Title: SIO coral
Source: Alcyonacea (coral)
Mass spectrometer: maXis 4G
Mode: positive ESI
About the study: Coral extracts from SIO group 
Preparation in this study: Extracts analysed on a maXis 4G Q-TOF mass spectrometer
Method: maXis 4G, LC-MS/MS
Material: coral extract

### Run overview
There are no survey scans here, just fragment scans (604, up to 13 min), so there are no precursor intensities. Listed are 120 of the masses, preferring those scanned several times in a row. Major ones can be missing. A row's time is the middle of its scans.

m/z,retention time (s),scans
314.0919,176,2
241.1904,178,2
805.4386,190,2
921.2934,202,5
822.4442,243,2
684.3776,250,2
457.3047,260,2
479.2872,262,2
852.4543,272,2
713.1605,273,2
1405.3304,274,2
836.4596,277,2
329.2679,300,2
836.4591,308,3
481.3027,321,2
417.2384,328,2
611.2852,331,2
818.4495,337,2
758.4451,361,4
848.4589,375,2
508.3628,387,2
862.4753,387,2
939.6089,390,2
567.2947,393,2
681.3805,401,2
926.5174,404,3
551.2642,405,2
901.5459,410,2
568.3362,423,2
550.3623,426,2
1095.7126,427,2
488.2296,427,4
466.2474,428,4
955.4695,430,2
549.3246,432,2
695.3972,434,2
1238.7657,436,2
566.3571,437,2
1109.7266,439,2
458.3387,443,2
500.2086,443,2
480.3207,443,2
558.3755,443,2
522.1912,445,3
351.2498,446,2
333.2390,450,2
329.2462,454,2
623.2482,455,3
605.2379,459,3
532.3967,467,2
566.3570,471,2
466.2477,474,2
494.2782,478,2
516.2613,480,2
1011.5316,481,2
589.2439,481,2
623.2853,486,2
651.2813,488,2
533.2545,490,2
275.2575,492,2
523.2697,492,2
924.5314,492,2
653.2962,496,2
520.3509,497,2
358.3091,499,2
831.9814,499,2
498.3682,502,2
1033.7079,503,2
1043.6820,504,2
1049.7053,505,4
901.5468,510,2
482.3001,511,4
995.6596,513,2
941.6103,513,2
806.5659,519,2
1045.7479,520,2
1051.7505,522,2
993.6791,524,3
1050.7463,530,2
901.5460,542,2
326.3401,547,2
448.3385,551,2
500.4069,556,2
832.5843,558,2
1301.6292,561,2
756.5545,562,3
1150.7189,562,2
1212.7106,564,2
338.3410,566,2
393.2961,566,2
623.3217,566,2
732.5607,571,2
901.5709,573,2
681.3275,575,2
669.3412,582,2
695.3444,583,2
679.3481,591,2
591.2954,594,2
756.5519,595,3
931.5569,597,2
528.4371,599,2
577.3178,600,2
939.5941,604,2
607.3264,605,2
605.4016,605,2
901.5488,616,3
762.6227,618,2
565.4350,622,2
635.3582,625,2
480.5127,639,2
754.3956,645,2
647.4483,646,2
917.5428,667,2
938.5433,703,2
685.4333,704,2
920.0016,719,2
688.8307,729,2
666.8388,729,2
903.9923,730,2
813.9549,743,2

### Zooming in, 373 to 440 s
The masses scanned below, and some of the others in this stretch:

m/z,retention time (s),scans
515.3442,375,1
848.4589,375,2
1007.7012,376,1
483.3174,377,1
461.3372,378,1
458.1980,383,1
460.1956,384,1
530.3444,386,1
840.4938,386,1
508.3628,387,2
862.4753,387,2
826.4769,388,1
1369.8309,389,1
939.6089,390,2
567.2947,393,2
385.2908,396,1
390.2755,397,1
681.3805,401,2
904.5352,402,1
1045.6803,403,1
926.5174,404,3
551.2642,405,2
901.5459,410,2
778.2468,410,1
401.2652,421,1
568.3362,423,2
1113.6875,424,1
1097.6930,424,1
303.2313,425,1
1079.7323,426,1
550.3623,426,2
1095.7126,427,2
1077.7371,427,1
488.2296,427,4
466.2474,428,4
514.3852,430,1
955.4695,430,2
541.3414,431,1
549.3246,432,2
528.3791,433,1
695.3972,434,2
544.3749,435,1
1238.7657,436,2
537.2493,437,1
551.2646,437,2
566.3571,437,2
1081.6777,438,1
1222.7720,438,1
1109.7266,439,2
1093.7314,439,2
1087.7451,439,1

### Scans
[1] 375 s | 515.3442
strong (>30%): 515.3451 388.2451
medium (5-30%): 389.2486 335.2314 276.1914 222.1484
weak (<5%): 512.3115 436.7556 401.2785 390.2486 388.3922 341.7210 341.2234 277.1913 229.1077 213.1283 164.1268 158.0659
Ion formula probably C28H48N2NaO5+.
Peaks:
515.3451: precursor
335.2314: C19H31N2O3+
276.1914: C15H27NNaO2+
222.1484: C13H20NO2+
Chance of each structure for C28H48N2O5 [M+Na]+:
0.48 Kanamienamide, CCC(=CC(=O)N(C)C=CCCCC1CCC(C)CC(C)C(=O)N(C)C(CC(C)C)C(=O)O1)OC
0.52 something else

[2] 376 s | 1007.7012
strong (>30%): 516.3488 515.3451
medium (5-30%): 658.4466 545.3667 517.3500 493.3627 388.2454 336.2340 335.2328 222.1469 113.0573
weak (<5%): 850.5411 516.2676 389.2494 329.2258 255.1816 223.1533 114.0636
Ion formula probably C56H96N4NaO10+. Another ion of the same compound would help confirm this.
Peaks:
658.4466: C33H65NNaO10+
113.0573: C4H10NaO2+

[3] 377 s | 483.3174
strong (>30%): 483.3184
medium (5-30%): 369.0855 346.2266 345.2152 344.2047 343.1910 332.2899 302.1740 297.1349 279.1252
Ion C27H44N2NaO4+, likely [M+Na]+ of C27H44N2O4; structure open. Another ion of the same compound would help confirm this.
Peaks:
483.3184: precursor
344.2047: C18H29N2NaO3+•
343.1910: C21H27O4+
332.2899: C20H39NNaO+
302.1740: C18H24NO3+

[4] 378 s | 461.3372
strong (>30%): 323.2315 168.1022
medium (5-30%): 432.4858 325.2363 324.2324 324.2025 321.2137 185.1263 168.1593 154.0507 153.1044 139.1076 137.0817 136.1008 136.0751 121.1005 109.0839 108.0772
Comes out with scan 3, and the two masses fit one molecule, C27H44N2O4, as [M+Na]+ there and [M+H]+ here. From this scan alone: Low-mass fragments fit 168.1022 C9H14NO2+, 121.1005 C9H13+. No confident formula. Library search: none.

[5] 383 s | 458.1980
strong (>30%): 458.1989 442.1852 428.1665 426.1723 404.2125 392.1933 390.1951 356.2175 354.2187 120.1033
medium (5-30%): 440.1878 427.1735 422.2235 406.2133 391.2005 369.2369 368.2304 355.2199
Losses from the precursor: H2O to 440.1878, CH4O to 426.1723. No confident formula. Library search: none.

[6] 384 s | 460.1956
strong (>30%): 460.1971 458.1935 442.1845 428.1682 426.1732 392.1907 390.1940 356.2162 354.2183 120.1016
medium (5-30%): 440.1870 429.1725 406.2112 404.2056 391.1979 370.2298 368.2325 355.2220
Ion formula probably C24H30NO8+.

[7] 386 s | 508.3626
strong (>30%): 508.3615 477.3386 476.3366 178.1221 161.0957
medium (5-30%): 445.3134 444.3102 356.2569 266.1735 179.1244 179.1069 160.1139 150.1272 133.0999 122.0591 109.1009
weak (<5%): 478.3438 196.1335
Losses from the precursor: CH4O to 476.3366. Low-mass fragments fit 150.1272 C10H16N+, 133.0999 C10H13+, 109.1009 C8H13+. No confident formula. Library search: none.

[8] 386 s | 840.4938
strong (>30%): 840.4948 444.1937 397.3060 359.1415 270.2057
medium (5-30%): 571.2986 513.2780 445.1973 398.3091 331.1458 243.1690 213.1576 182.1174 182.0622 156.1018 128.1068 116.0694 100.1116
[M+H]+ of C45H69N5O8S; probably Apratoxin A, CCC(C)C1C(=O)N2CCCC2C(=O)OC(C(C)(C)C)CC(C)CC(O)C(C)C2=NC(C=C(C)C(=O)NC(Cc3ccc(OC)cc3)C(=O)N(C)C(C)C(=O)N1C)CS2 or a near isomer. Likely class: Peptidomimetics.
Peaks:
840.4948: precursor
571.2986: C31H43N2O8+
397.3060: C22H41N2O4+
270.2057: C15H28NO3+
243.1690: C12H23N2O3+
182.1174: C10H16NO2+
182.0622: C9H12NOS+
156.1018: C8H14NO2+
128.1068: C7H14NO+
116.0694: C5H10NO2+
100.1116: C6H14N+

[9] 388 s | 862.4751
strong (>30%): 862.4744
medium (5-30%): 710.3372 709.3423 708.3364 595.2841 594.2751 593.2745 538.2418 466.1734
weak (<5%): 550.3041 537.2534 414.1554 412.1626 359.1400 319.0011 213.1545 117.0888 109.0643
Elutes with scan 8, and the two masses fit one molecule, C45H69N5O8S, as [M+H]+ there and [M+Na]+ here. Tentatively Apratoxin A, CCC(C)C1C(=O)N2CCCC2C(=O)OC(C(C)(C)C)CC(C)CC(O)C(C)C2=NC(C=C(C)C(=O)NC(Cc3ccc(OC)cc3)C(=O)N(C)C(C)C(=O)N1C)CS2 or a related isomer (C45H69N5O8S, [M+Na]+). Another ion of the same compound would help confirm this.
Peaks:
862.4744: precursor
709.3423: C35H52N5NaO7S+•
109.0643: C7H9O+

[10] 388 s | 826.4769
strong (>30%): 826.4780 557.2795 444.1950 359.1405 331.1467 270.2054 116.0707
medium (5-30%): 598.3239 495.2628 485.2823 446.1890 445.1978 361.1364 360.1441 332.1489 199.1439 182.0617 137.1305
Tentatively COc1ccc(CC2NC(=O)C(C)=CC3CSC(=N3)C(C)C(O)CC(C)CC(C(C)(C)C)OC(=O)C3CCCN3C(=O)C(C(C)C)N(C)C(=O)C(C)N(C)C2=O)cc1 or a related isomer (C44H67N5O8S, [M+H]+). Likely class: Peptidomimetics.
Peaks:
826.4780: precursor
557.2795: C29H41N4O5S+
495.2628: C24H39N4O5S+
270.2054: C15H28NO3+
199.1439: C10H19N2O2+
182.0617: C7H10N4S+•
116.0707: C5H10NO2+

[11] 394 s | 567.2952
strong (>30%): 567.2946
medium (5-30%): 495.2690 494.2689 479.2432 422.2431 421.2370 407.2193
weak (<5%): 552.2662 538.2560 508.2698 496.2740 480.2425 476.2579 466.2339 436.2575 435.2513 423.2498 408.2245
Ion C34H39N4O4+, likely [M+H]+ of C34H38N4O4; structure open. Likely class: Tetrapyrroles and derivatives.
Peaks:
567.2946: precursor
538.2560: C32H34N4O4+•
508.2698: C33H36N2O3+•
494.2689: C33H36NO3+ (CH3N3O lost)
479.2432: C30H31N4O2+ (C4H8O2 lost)
476.2579: C33H34NO2+ (CH5N3O2 lost)
436.2575: C26H34N3O3+
421.2370: C28H29N4+
407.2193: C26H31O4+

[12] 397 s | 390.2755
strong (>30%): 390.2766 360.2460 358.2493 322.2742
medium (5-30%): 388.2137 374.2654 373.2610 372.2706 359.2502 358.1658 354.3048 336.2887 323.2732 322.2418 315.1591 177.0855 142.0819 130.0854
Ion formula probably C21H41ClNO3+.
Peaks:
390.2766: precursor
358.2493: C20H37ClNO2+ (CH4O lost)
336.2887: C21H38NO2+
322.2742: C20H36NO2+
130.0854: C6H12NO2+
Chance of each structure for C21H40ClNO3 [M+H]+:
0.27 Columbamide J, CCCCCCC(Cl)CCCCC=CCCC(=O)N(C)C(CO)COC
0.73 something else

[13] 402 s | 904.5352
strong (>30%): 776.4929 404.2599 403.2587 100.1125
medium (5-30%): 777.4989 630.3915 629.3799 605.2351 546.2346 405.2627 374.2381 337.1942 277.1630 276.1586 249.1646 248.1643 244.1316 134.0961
Ion C49H74N7O7S+, likely [M+H]+ of C49H73N7O7S; structure open. Likely class: Carboxylic acids and derivatives.
Peaks:
244.1316: C15H18NO2+
134.0961: C9H12N+
100.1125: C6H14N+

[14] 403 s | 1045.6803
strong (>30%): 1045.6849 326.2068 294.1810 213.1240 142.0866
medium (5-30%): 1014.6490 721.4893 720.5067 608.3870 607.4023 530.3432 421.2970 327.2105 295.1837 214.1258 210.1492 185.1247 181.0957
Tentatively Norlyngbyastatin 2, CCC1CCCC(O)C(C)C(=O)OC(C)C(C)CC=C(C)C(=O)CC(=O)N(C)C(C(C)CC)C(=O)N(C)C(C(C)C)C(=O)N(C)C(COC)C(=O)N2CCCC2C(=O)N(C)C(C(C)C)C(=O)N2CCCC2C(=O)O1 or a related isomer (C55H92N6O13, [M+H]+). This scan alone may not settle the call.
Peaks:
1045.6849: precursor
326.2068: C16H28N3O4+
294.1810: C15H24N3O3+
210.1492: C12H20NO2+
181.0957: C9H13N2O2+
142.0866: C7H12NO2+

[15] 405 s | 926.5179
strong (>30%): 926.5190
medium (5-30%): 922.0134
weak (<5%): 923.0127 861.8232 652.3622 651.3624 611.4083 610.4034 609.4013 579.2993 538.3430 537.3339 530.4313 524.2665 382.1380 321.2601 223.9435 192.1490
Appears at about the same time as scan 13, and together they fit one molecule, C49H73N7O7S, as [M+H]+ there and [M+Na]+ here. The ion is then C49H73N7NaO7S+.
Peaks:
926.5190: precursor
192.1490: C11H18N3+

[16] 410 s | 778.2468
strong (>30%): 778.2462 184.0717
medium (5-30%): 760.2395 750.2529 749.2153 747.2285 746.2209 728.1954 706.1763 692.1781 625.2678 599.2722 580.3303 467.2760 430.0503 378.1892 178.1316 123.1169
Losses from the precursor: CO to 750.2529, CH4O to 746.2209. Low-mass fragments fit 123.1169 C9H15+. No confident formula. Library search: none.

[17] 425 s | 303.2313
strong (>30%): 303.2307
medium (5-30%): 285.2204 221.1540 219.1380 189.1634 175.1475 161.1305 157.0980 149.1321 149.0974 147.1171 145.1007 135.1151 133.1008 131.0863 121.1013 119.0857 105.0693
Ion formula C20H31O2+; adduct and structure open.
Peaks:
303.2307: precursor
285.2204: C20H29O+ (H2O lost)
221.1540: C14H21O2+ (C6H10 lost)
219.1380: C14H19O2+ (C6H12 lost)
189.1634: C14H21+
175.1475: C13H19+
149.1321: C11H17+
147.1171: C11H15+
145.1007: C11H13+
133.1008: C10H13+
121.1013: C9H13+
119.0857: C9H11+
105.0693: C8H9+

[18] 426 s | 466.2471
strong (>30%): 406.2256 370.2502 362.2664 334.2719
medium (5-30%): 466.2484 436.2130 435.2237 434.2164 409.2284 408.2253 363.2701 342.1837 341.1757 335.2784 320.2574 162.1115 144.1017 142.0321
[M+H]+ of C23H41Cl2NO4; probably Columbamide A, COCC(COC(C)=O)N(C)C(=O)CCC=CCCCCC(Cl)CCCCCCCl or a near isomer. Likely class: Fatty Acyls.
Peaks:
466.2484: precursor
406.2256: C21H38Cl2NO2+ (C2H4O2 lost)
370.2502: C21H37ClNO2+ (C2H5ClO2 lost)
334.2719: C21H36NO2+
320.2574: C20H34NO2+
162.1115: C7H16NO3+
144.1017: C7H14NO2+

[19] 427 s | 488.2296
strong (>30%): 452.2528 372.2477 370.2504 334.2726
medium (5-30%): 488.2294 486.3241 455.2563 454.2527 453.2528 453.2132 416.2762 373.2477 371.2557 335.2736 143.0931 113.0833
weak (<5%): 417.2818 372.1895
Comes out with scan 18, and together they fit one molecule, C23H41Cl2NO4, as [M+H]+ there and [M+Na]+ here. [M+Na]+ of C23H41Cl2NO4; probably Columbamide A, COCC(COC(C)=O)N(C)C(=O)CCC=CCCCCC(Cl)CCCCCCCl or a near isomer. Likely class: Fatty Acyls.
Peaks:
488.2294: precursor
452.2528: C23H40ClNNaO4+ (HCl lost)
372.1895: C17H32ClNNaO4+
370.2504: C21H37ClNO2+
334.2726: C21H36NO2+
Chance of each structure for C23H41Cl2NO4 [M+Na]+:
0.38 Columbamide A, COCC(COC(C)=O)N(C)C(=O)CCC=CCCCCC(Cl)CCCCCCCl
0.62 something else

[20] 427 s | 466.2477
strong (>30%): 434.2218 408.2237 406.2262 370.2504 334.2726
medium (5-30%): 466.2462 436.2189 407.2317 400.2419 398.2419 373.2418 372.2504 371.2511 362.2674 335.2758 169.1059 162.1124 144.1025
Ion C23H42Cl2NO4+, likely [M+H]+ of C23H41Cl2NO4; structure open. Likely class: Fatty Acyls.
Peaks:
466.2462: precursor
434.2218: C22H38Cl2NO3+ (CH4O lost)
406.2262: C21H38Cl2NO2+ (C2H4O2 lost)
373.2418: C22H39Cl2+ (CH3NO4 lost)
370.2504: C21H37ClNO2+ (C2H5ClO2 lost)
334.2726: C21H36NO2+
162.1124: C7H16NO3+

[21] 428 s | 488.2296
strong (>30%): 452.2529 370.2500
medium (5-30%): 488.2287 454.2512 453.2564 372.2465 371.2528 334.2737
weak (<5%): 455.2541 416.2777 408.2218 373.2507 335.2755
Appears at about the same time as scan 18, and together they fit one molecule, C23H41Cl2NO4, as [M+H]+ there and [M+Na]+ here. [M+Na]+ of C23H41Cl2NO4. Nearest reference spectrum Columbamide A, COCC(COC(C)=O)N(C)C(=O)CCC=CCCCCC(Cl)CCCCCCCl; the fit is partial, so an isomer is as likely. The spectrum does not place double bonds or branches.
Peaks:
488.2287: precursor
452.2529: C23H40ClNNaO4+ (HCl lost)
370.2500: C21H37ClNO2+
334.2737: C21H36NO2+

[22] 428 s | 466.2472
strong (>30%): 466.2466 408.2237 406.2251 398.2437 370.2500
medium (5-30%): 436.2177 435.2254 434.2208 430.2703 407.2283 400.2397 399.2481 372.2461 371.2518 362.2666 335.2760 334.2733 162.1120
Ion C23H42Cl2NO4+, likely [M+H]+ of C23H41Cl2NO4; structure open.
Peaks:
466.2466: precursor
434.2208: C22H38Cl2NO3+ (CH4O lost)
430.2703: C23H41ClNO4+ (HCl lost)
406.2251: C21H38Cl2NO2+ (C2H4O2 lost)
398.2437: C22H37ClNO3+
370.2500: C21H37ClNO2+ (C2H5ClO2 lost)
334.2733: C21H36NO2+
162.1120: C7H16NO3+

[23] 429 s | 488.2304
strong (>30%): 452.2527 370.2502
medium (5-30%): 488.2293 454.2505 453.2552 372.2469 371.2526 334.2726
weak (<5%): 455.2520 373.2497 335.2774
Appears at about the same time as scan 18, and together they fit one molecule, C23H41Cl2NO4, as [M+H]+ there and [M+Na]+ here. [M+Na]+ of C23H41Cl2NO4; probably Columbamide A, COCC(COC(C)=O)N(C)C(=O)CCC=CCCCCC(Cl)CCCCCCCl or a near isomer. Likely class: Fatty Acyls.
Peaks:
488.2293: precursor
452.2527: C23H40ClNNaO4+ (HCl lost)
370.2502: C21H37ClNO2+
334.2726: C21H36NO2+
Chance of each structure for C23H41Cl2NO4 [M+Na]+:
0.39 Columbamide A, COCC(COC(C)=O)N(C)C(=O)CCC=CCCCCC(Cl)CCCCCCCl
0.61 something else

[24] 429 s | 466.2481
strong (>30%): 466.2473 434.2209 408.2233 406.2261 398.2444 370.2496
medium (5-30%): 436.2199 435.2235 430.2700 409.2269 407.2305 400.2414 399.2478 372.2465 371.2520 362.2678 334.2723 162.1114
Ion C23H42Cl2NO4+, likely [M+H]+ of C23H41Cl2NO4; structure open. Likely class: Fatty Acyls.
Peaks:
466.2473: precursor
434.2209: C22H38Cl2NO3+ (CH4O lost)
430.2700: C23H41ClNO4+ (HCl lost)
406.2261: C21H38Cl2NO2+ (C2H4O2 lost)
398.2444: C22H37ClNO3+
370.2496: C21H37ClNO2+ (C2H5ClO2 lost)
334.2723: C21H36NO2+
162.1114: C7H16NO3+

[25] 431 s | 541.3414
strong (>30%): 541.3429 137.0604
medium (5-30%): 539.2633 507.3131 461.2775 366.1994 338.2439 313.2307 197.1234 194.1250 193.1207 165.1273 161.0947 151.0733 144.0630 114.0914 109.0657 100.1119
Low-mass fragments fit 165.1273 C11H17O+, 114.0914 C6H12NO+, 100.1119 C6H14N+. No confident formula. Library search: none.

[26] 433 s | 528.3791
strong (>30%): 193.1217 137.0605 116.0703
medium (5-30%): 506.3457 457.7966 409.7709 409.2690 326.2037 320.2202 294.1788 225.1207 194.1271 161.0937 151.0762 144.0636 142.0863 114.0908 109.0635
Low-mass fragments fit 142.0863 C7H12NO2+, 116.0703 C5H10NO2+. No confident formula. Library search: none.

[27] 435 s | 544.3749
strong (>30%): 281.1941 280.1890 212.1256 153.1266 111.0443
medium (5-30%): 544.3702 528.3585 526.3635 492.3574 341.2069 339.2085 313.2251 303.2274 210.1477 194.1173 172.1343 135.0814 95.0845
Losses from the precursor: H2O to 526.3635. Low-mass fragments fit 111.0443 C6H7O2+, 95.0845 C7H11+. No confident formula. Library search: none.

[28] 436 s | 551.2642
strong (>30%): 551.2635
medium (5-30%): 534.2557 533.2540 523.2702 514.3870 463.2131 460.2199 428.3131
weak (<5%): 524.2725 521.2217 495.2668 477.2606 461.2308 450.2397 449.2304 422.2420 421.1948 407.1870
Losses from the precursor: H2O to 533.2540, CO to 523.2702. No confident formula. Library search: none.

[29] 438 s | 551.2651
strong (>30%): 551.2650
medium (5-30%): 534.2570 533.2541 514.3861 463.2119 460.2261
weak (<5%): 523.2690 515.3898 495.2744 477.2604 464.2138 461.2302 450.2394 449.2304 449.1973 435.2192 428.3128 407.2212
Losses from the precursor: H2O to 533.2541, CO to 523.2690. No confident formula. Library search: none.

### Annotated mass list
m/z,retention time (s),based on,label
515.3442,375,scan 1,tentatively C28H48N2NaO5+
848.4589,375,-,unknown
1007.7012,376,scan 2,tentatively C56H96N4NaO10+
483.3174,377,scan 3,probably C27H44N2O4 [M+Na]+
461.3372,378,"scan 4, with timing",probably [M+H]+ of the molecule that gives 483.3174 (C27H44N2O4)
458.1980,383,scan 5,unknown
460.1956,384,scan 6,tentatively C24H30NO8+
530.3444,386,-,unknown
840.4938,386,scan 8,"likely Apratoxin A or an isomer, C45H69N5O8S [M+H]+"
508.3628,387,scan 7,unknown
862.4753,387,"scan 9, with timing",probably [M+Na]+ of the molecule that gives 840.4938 (likely Apratoxin A or an isomer)
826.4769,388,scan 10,"tentatively COc1ccc(CC2NC(=O)C(C)=CC3CSC(=N3)C(C)C(O)CC(C)CC(C(C)(C)C)OC(=O)C3CCCN3C(=O)C(C(C)C)N(C)C(=O)C(C)N(C)C2=O)cc1 or an isomer, C44H67N5O8S [M+H]+"
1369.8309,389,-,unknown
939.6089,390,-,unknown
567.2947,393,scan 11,probably C34H38N4O4 [M+H]+
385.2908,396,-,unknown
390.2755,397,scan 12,tentatively C21H41ClNO3+
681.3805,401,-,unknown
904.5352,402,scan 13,probably C49H73N7O7S [M+H]+
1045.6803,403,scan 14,"tentatively Norlyngbyastatin 2 or an isomer, C55H92N6O13 [M+H]+"
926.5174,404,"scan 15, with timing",probably [M+Na]+ of the molecule that gives 904.5352 (C49H73N7O7S)
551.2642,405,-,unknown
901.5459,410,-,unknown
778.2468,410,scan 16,unknown
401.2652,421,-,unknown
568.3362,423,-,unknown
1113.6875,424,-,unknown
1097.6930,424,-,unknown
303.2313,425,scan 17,C20H31O2+
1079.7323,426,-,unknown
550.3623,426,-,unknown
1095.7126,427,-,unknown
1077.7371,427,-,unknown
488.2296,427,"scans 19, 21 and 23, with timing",probably [M+Na]+ of the molecule that gives 466.2474 (likely Columbamide A or an isomer)
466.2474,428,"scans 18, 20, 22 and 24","likely Columbamide A or an isomer, C23H41Cl2NO4 [M+H]+"
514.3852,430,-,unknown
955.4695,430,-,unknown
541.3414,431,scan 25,unknown
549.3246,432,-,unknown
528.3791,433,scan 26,unknown
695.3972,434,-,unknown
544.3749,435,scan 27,unknown
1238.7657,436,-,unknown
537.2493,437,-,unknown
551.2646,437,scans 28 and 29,unknown
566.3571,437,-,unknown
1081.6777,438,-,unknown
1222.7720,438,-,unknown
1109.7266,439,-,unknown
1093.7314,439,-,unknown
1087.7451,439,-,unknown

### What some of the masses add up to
- At 377 s, 2 masses probably come from one molecule, C27H44N2O4: 483.3174 [M+Na]+ and 461.3372 [M+H]+.
- At 386 s, 2 masses probably come from one molecule, likely Apratoxin A or an isomer (C45H69N5O8S): 840.4938 [M+H]+ and 862.4753 [M+Na]+.
- At 402 s, 2 masses probably come from one molecule, C49H73N7O7S: 904.5352 [M+H]+ and 926.5174 [M+Na]+.
- At 428 s, 2 masses probably come from one molecule, likely Columbamide A or an isomer (C23H41Cl2NO4): 466.2474 [M+H]+ and 488.2296 [M+Na]+.